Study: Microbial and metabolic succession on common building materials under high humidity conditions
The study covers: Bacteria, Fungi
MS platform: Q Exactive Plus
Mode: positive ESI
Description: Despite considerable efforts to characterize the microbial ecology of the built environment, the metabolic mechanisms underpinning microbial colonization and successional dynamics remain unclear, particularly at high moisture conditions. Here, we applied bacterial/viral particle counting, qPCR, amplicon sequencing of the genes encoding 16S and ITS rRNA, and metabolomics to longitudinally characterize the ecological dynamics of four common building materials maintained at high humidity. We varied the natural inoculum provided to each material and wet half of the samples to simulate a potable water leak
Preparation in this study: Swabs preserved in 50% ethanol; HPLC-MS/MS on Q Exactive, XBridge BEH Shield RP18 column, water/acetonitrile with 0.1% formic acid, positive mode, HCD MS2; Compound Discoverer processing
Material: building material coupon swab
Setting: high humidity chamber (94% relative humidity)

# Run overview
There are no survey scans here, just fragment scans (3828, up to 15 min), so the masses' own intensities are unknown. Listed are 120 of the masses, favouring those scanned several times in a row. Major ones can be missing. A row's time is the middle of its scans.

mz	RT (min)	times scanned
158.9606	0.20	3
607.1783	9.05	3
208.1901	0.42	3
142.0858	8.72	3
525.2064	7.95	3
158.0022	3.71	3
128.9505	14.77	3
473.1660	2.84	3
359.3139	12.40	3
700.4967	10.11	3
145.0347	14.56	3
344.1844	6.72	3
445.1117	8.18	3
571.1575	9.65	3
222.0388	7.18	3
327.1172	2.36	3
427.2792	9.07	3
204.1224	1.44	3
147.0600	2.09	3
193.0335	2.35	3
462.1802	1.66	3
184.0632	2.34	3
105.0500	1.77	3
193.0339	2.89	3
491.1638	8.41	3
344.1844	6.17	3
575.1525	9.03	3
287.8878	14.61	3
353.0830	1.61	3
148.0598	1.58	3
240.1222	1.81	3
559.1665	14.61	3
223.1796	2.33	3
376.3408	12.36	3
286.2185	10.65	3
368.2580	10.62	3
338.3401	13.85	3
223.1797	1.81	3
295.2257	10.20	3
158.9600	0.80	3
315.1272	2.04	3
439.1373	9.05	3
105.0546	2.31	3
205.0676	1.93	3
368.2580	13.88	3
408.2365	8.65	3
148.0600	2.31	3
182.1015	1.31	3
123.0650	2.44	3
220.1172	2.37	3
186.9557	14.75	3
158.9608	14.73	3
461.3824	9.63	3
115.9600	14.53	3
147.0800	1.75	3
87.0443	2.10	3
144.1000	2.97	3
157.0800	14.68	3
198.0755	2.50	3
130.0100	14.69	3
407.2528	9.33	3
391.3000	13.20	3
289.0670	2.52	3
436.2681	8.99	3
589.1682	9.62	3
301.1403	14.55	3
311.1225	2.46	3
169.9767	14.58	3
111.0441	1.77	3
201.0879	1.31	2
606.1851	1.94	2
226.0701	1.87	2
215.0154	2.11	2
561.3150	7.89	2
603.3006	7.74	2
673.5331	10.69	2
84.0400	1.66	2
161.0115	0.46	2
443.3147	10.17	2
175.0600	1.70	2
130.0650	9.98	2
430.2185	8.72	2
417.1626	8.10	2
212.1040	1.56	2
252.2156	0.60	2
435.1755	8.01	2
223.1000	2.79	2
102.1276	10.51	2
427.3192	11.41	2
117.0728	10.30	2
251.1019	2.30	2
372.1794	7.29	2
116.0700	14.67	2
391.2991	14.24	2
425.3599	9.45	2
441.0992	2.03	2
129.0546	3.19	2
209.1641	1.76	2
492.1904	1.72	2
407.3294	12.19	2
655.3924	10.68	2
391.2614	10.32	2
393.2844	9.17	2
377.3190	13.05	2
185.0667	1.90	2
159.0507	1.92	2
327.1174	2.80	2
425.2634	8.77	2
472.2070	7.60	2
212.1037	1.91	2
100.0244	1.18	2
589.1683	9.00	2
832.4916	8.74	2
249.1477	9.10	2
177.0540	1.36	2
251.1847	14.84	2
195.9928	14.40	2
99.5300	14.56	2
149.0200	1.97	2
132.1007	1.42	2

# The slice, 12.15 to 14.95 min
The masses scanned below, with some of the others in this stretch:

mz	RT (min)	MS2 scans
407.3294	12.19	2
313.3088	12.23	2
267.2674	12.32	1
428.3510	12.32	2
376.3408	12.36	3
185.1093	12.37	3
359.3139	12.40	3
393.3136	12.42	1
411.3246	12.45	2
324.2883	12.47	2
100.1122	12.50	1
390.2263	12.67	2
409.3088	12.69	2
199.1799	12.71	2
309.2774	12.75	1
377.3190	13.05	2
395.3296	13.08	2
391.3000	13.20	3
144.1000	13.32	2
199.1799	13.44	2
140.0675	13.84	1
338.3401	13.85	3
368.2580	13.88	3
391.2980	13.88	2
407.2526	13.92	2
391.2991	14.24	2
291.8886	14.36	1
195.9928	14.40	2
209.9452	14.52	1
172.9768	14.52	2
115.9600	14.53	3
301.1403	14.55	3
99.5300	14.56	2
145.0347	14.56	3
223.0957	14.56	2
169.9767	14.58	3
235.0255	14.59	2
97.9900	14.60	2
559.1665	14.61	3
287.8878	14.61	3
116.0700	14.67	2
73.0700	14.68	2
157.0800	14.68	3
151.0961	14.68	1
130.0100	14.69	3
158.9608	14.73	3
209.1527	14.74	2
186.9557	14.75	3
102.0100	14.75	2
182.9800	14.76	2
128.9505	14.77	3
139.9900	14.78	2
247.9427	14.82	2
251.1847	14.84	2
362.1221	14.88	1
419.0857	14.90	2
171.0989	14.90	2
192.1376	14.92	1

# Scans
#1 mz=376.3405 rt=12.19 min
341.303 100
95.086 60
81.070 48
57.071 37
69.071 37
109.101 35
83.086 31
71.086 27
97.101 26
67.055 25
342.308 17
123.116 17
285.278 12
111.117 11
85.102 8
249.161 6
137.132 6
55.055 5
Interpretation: A weak lead: MG 18:0, C21H42O4, [M+NH4]+.
Peak assignments:
- 55.055 C4H7+
- 57.071 C4H9+
- 67.055 C5H7+
- 69.071 C5H9+
- 71.086 C5H11+
- 81.070 C6H9+
- 83.086 C6H11+
- 85.102 C6H13+
- 95.086 C7H11+
- 97.101 C7H13+
- 109.101 C8H13+
- 111.117 C8H15+
- 123.116 C9H15+
- 137.132 C10H17+
- 285.278 C18H37O2+ (loss of C3H9NO2)

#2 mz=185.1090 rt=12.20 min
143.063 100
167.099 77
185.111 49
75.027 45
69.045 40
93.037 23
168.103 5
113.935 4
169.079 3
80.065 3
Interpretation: Neutral losses: H2O to 167.099, C3H6 to 143.063.

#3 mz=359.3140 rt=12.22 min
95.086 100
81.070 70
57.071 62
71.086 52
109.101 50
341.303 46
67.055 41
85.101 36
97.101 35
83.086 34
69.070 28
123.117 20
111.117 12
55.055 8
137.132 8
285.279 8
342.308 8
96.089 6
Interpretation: Appears at about the same time as scan 1, and the two masses fit one molecule, C21H42O4, as [M+NH4]+ there and [M+H]+ here. C21H42O4, seen as [M+H]+: MG 18:0. Compound class: monoacylglycerol.
Peak assignments:
- 55.055 C4H7+
- 57.071 C4H9+
- 67.055 C5H7+
- 69.070 C5H9+
- 71.086 C5H11+
- 81.070 C6H9+
- 83.086 C6H11+
- 85.101 C6H13+
- 95.086 C7H11+
- 97.101 C7H13+
- 109.101 C8H13+
- 111.117 C8H15+
- 123.117 C9H15+
- 137.132 C10H17+
- 285.279 C18H37O2+ (loss of C3H6O2)
- 341.303 C21H41O3+ (loss of H2O)

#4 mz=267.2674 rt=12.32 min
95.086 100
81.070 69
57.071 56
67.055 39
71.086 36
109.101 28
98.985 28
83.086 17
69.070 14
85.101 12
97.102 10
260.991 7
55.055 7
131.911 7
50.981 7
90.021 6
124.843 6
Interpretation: Ion formula C18H35O+; adduct and structure open. Likely class: Fatty Acyls.
Peak assignments:
- 55.055 C4H7+
- 57.071 C4H9+
- 67.055 C5H7+
- 69.070 C5H9+ (loss of C13H26O)
- 71.086 C5H11+ (loss of C13H24O)
- 81.070 C6H9+ (loss of C12H26O)
- 83.086 C6H11+ (loss of C12H24O)
- 85.101 C6H13+ (loss of C12H22O)
- 95.086 C7H11+ (loss of C11H24O)
- 97.102 C7H13+ (loss of C11H22O)
- 109.101 C8H13+ (loss of C10H22O)

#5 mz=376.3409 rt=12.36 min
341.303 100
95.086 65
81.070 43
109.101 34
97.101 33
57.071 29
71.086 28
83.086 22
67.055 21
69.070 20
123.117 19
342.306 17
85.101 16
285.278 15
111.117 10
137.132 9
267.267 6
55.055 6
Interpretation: Elutes with scan 3, and together they fit one molecule, C21H42O4, as [M+H]+ there and [M+NH4]+ here. Tentative: MG 18:0 (C21H42O4, [M+NH4]+).
Peak assignments:
- 71.086 C5H11+
- 81.070 C6H9+
- 83.086 C6H11+
- 85.101 C6H13+
- 95.086 C7H11+
- 97.101 C7H13+
- 109.101 C8H13+
- 111.117 C8H15+
- 123.117 C9H15+
- 137.132 C10H17+
- 267.267 C18H35O+
- 285.278 C18H37O2+ (loss of C3H9NO2)
- 341.303 C21H41O3+ (loss of H2O + NH3)

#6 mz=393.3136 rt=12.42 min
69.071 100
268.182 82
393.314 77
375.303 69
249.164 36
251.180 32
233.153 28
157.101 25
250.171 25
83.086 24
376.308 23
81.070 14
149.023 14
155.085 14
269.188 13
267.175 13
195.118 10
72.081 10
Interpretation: Ion formula C28H41O+; adduct and structure open.
Peak assignments:
- 69.071 C5H9+
- 81.070 C6H9+
- 83.086 C6H11+
- 155.085 C12H11+
- 157.101 C12H13+
- 249.164 C19H21+ (loss of C9H20O)
- 250.171 C19H22+•
- 251.180 C19H23+ (loss of C9H18O)
- 267.175 C19H23O+ (loss of C9H18)
- 268.182 C19H24O+•
- 375.303 C28H39+ (loss of H2O)
- 393.314 C28H41O+ precursor

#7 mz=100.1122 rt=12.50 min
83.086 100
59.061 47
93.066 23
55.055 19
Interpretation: Ion formula C6H14N+; adduct and structure open.
Peak assignments:
- 55.055 C4H7+ (loss of C2H7N)
- 83.086 C6H11+ (loss of NH3)

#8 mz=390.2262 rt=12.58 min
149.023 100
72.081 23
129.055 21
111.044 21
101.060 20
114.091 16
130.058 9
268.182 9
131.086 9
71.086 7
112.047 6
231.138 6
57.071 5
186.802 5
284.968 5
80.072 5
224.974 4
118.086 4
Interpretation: Tentative composition C22H32NO5+.
Peak assignments:
- 57.071 C4H9+
- 71.086 C5H11+
- 72.081 C4H10N+
- 101.060 C5H9O2+
- 111.044 C6H7O2+
- 114.091 C6H12NO+
- 118.086 C5H12NO2+
- 129.055 C6H9O3+
- 131.086 C10H11+
- 149.023 C8H5O3+
- 231.138 C15H19O2+ (loss of C7H13NO3)

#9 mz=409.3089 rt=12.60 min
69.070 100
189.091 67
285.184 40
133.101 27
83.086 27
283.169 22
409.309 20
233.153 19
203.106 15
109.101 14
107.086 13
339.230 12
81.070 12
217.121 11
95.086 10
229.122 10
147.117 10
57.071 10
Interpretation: C28H41O2+; most likely C28H40O2 as [M+H]+. No structure assigned. Likely class: Steroids and steroid derivatives.
Peak assignments:
- 57.071 C4H9+
- 69.070 C5H9+
- 81.070 C6H9+
- 83.086 C6H11+
- 95.086 C7H11+
- 107.086 C8H11+
- 109.101 C8H13+
- 133.101 C10H13+
- 147.117 C11H15+
- 189.091 C12H13O2+
- 203.106 C13H15O2+
- 217.121 C14H17O2+ (loss of C14H24)
- 229.122 C15H17O2+ (loss of C13H24)
- 233.153 C15H21O2+ (loss of C13H20)
- 283.169 C19H23O2+ (loss of C9H18)
- 285.184 C19H25O2+ (loss of C9H16)
- 339.230 C23H31O2+ (loss of C5H10)
- 409.309 C28H41O2+ precursor
Ranked candidates for C28H40O2 [M+H]+:
- ganodesterone, CC(C)C(C)C=CC(C)C1CCC2C3=CC(=O)C4=CC(=O)CCC4(C)C3CCC21C: 0.14
- CC(C)C(C)C=CC(C)C1CCC2C3=C(CCC21C)C1(C)CCC(=O)CC1=CC3=O (in silico): 0.10
- not listed: 0.76

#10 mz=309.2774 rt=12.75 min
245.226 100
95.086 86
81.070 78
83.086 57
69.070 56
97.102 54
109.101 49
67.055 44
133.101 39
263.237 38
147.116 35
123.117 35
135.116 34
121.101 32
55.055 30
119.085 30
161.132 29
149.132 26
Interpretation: C20H37O2+; most likely C20H36O2 as [M+H]+. No structure assigned. Likely class: Fatty Acyls.
Peak assignments:
- 55.055 C4H7+
- 67.055 C5H7+
- 69.070 C5H9+
- 81.070 C6H9+
- 83.086 C6H11+
- 95.086 C7H11+
- 97.102 C7H13+
- 109.101 C8H13+
- 119.085 C9H11+
- 121.101 C9H13+ (loss of C11H24O2)
- 123.117 C9H15+ (loss of C11H22O2)
- 133.101 C10H13+
- 135.116 C10H15+ (loss of C10H22O2)
- 147.116 C11H15+
- 149.132 C11H17+ (loss of C9H20O2)
- 161.132 C12H17+
- 245.226 C18H29+
- 263.237 C18H31O+ (loss of C2H6O)

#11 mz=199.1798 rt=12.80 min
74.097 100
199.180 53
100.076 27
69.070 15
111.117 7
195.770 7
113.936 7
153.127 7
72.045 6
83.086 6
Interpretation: C11H23N2O+; most likely C11H22N2O as [M+H]+. No structure assigned. Likely class: Organic carbonic acids and derivatives.
Peak assignments:
- 69.070 C5H9+ (loss of C6H14N2O)
- 72.045 C3H6NO+ (loss of C8H17N)
- 74.097 C4H12N+ (loss of C7H11NO)
- 83.086 C6H11+ (loss of C5H12N2O)
- 100.076 C5H10NO+ (loss of C6H13N)
- 111.117 C8H15+ (loss of C3H8N2O)
- 153.127 C10H17O+ (loss of CH6N2)
- 199.180 C11H23N2O+ precursor
Ranked candidates for C11H22N2O [M+H]+:
- 3-cyclohexyl-1,1-diethylurea, CCN(CC)C(=O)NC1CCCCC1: 0.20
- not listed: 0.80

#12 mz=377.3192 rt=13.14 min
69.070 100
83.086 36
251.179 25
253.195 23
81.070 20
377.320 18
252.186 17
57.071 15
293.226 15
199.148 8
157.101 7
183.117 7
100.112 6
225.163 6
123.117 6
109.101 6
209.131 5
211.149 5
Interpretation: Ion formula C28H41+; adduct and structure open. Likely class: Steroids and steroid derivatives.
Peak assignments:
- 57.071 C4H9+
- 69.070 C5H9+
- 81.070 C6H9+
- 83.086 C6H11+
- 109.101 C8H13+
- 123.117 C9H15+
- 157.101 C12H13+
- 183.117 C14H15+ (loss of C14H26)
- 199.148 C15H19+ (loss of C13H22)
- 211.149 C16H19+ (loss of C12H22)
- 225.163 C17H21+ (loss of C11H20)
- 251.179 C19H23+ (loss of C9H18)
- 252.186 C19H24+•
- 253.195 C19H25+ (loss of C9H16)
- 293.226 C22H29+ (loss of C6H12)
- 377.320 C28H41+ precursor

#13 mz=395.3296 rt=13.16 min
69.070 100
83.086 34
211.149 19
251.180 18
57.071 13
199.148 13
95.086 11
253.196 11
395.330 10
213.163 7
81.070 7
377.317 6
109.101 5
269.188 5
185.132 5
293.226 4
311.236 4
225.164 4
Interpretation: Ion formula C28H43O+; adduct and structure open. Likely class: Steroids and steroid derivatives.
Peak assignments:
- 57.071 C4H9+
- 69.070 C5H9+
- 81.070 C6H9+
- 83.086 C6H11+
- 95.086 C7H11+
- 109.101 C8H13+
- 185.132 C14H17+
- 199.148 C15H19+ (loss of C13H24O)
- 211.149 C16H19+ (loss of C12H24O)
- 213.163 C16H21+ (loss of C12H22O)
- 225.164 C17H21+ (loss of C11H22O)
- 251.180 C19H23+ (loss of C9H20O)
- 293.226 C22H29+ (loss of C6H14O)
- 311.236 C22H31O+ (loss of C6H12)
- 395.330 C28H43O+ precursor

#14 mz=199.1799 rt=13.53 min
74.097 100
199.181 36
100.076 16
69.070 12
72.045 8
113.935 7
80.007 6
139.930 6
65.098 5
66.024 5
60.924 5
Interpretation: C11H23N2O+; most likely C11H22N2O as [M+H]+. No structure assigned.
Peak assignments:
- 69.070 C5H9+ (loss of C6H14N2O)
- 72.045 C3H6NO+ (loss of C8H17N)
- 74.097 C4H12N+ (loss of C7H11NO)
- 100.076 C5H10NO+ (loss of C6H13N)
- 199.181 C11H23N2O+ precursor
Ranked candidates for C11H22N2O [M+H]+:
- 3-cyclohexyl-1,1-diethylurea, CCN(CC)C(=O)NC1CCCCC1: 0.20
- not listed: 0.80

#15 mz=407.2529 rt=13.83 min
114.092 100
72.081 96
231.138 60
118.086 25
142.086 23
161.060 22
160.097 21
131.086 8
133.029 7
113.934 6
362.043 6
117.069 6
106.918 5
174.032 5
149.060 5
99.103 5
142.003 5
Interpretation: [M+NH4]+ of C22H31NO5; best candidate, uncertain: Purpuride D, CC(=O)NC(C(=O)OC1CCC(C)(C)C2C=CC3=C(COC3=O)C12C)C(C)C.
Peak assignments:
- 72.081 C4H10N+
- 114.092 C6H12NO+
- 117.069 C9H9+
- 118.086 C5H12NO2+
- 131.086 C10H11+
- 133.029 C8H5O2+
- 142.086 C7H12NO2+
- 149.060 C9H9O2+
- 160.097 C7H14NO3+
- 161.060 C10H9O2+
- 231.138 C15H19O2+ (loss of C7H16N2O3)
Ranked candidates for C22H31NO5 [M+NH4]+:
- Purpuride D, CC(=O)NC(C(=O)OC1CCC(C)(C)C2C=CC3=C(COC3=O)C12C)C(C)C: 0.53
- not listed: 0.47

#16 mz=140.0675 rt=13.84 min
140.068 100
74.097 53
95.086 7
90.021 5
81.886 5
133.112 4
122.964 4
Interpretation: Fragments with one fitting formula: 95.086 C7H11+.

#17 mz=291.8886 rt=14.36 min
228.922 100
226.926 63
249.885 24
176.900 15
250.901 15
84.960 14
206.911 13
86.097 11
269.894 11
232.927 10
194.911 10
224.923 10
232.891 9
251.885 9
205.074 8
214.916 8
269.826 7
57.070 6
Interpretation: Likely inorganic or metal-containing ion.

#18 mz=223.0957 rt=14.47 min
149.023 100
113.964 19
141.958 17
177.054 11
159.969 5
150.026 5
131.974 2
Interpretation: [M+H]+ of C12H14O4: Diethyl phthalate, CCOC(=O)c1ccccc1C(=O)OCC. Likely class: Benzene and substituted derivatives.
Peak assignments:
- 149.023 C8H5O3+ (loss of C4H10O)
- 177.054 C10H9O3+ (loss of C2H6O)
Ranked candidates for C12H14O4 [M+H]+:
- Diethyl phthalate, CCOC(=O)c1ccccc1C(=O)OCC: 0.95
- not listed: 0.05

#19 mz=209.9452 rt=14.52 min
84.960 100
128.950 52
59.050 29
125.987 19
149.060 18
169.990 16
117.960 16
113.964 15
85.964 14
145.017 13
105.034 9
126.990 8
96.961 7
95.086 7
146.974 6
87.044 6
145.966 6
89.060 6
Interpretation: Probably not a sample metabolite as such: iron adduct ion, FeC3H6O7+.

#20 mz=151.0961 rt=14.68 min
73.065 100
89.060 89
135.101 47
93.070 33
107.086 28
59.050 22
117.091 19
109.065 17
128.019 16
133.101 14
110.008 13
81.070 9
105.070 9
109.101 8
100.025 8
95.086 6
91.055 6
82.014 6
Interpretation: C6H15O4+; most likely C6H14O4 as [M+H]+. No structure assigned.
Peak assignments:
- 59.050 C3H7O+ (loss of C3H8O3)
- 73.065 C4H9O+ (loss of C2H6O3)
- 89.060 C4H9O2+ (loss of C2H6O2)
Ranked candidates for C6H14O4 [M+H]+:
- Triethylene glycol, OCCOCCOCCO: 0.20
- 1-ethoxy-2-(2-hydroperoxyethoxy)ethane, CCOCCOCCOO: 0.13
- not listed: 0.67

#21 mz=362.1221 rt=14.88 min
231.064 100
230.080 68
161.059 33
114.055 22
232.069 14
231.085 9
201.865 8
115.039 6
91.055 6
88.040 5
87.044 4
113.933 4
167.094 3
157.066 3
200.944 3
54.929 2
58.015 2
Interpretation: Tentative composition C18H20NO7+.
Peak assignments:
- 87.044 C4H7O2+
- 88.040 C3H6NO2+
- 91.055 C7H7+
- 114.055 C5H8NO2+
- 115.039 C5H7O3+
- 161.059 C10H9O2+
- 230.080 C13H12NO3+ (loss of C5H8O4)
- 231.064 C13H11O4+ (loss of C5H9NO3)

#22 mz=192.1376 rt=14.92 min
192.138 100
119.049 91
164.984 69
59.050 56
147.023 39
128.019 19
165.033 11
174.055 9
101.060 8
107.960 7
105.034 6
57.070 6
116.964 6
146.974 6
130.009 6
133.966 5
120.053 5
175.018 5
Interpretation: Ion formula C12H18NO+; adduct and structure open. Likely class: Benzene and substituted derivatives.
Peak assignments:
- 57.070 C4H9+ (loss of C8H9NO)
- 59.050 C3H7O+ (loss of C9H11N)
- 105.034 C7H5O+ (loss of C5H13N)
- 119.049 C8H7O+ (loss of C4H11N)
- 192.138 C12H18NO+ precursor

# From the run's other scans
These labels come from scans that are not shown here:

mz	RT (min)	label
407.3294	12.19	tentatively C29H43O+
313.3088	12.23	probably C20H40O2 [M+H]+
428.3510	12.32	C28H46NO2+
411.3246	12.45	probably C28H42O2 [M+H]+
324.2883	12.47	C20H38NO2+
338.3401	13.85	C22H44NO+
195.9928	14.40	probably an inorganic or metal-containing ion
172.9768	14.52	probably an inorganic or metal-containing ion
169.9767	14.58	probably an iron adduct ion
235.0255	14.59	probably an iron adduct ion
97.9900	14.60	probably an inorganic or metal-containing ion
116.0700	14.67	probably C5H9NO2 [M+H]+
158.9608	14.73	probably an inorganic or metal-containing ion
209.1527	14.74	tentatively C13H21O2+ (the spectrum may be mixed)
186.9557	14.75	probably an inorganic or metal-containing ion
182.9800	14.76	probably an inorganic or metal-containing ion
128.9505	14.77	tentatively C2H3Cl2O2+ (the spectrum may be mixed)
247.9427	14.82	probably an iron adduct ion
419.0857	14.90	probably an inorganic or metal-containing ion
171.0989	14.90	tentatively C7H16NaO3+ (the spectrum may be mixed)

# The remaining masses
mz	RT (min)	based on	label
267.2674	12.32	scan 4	C18H35O+
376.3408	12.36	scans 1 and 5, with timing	probably [M+NH4]+ of the molecule that gives 359.3139 (putatively MG 18:0)
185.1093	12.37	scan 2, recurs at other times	not assigned (perhaps background, or a peak's tail)
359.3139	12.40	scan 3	putatively MG 18:0, C21H42O4 [M+H]+
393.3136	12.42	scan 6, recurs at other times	C28H41O+ (perhaps background, or a peak's tail)
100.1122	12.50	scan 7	C6H14N+
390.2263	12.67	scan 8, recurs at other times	tentatively C22H32NO5+ (perhaps background, or a peak's tail)
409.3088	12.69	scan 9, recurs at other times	probably C28H40O2 [M+H]+ (perhaps background, or a peak's tail)
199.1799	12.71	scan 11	probably C11H22N2O [M+H]+
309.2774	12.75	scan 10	probably C20H36O2 [M+H]+
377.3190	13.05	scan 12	C28H41+
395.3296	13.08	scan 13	C28H43O+
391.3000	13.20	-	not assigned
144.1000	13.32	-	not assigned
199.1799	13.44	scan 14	probably C11H22N2O [M+H]+
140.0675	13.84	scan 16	not assigned
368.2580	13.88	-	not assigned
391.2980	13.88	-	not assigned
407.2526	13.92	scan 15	tentatively Purpuride D, C22H31NO5 [M+NH4]+
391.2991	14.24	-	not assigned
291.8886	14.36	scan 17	probably an inorganic or metal-containing ion
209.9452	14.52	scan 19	probably an iron adduct ion
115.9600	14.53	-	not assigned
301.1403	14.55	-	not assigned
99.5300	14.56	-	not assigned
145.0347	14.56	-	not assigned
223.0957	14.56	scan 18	Diethyl phthalate, C12H14O4 [M+H]+, usually a lab contaminant
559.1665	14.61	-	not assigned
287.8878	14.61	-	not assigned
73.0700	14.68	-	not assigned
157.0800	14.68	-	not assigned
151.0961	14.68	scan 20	probably C6H14O4 [M+H]+
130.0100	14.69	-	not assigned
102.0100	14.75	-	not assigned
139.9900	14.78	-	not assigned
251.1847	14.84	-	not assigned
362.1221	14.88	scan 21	tentatively C18H20NO7+
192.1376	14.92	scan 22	C12H18NO+

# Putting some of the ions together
- At 12.40 min, 2 masses probably come from one molecule, putatively MG 18:0 (C21H42O4): 359.3139 [M+H]+ and 376.3408 [M+NH4]+.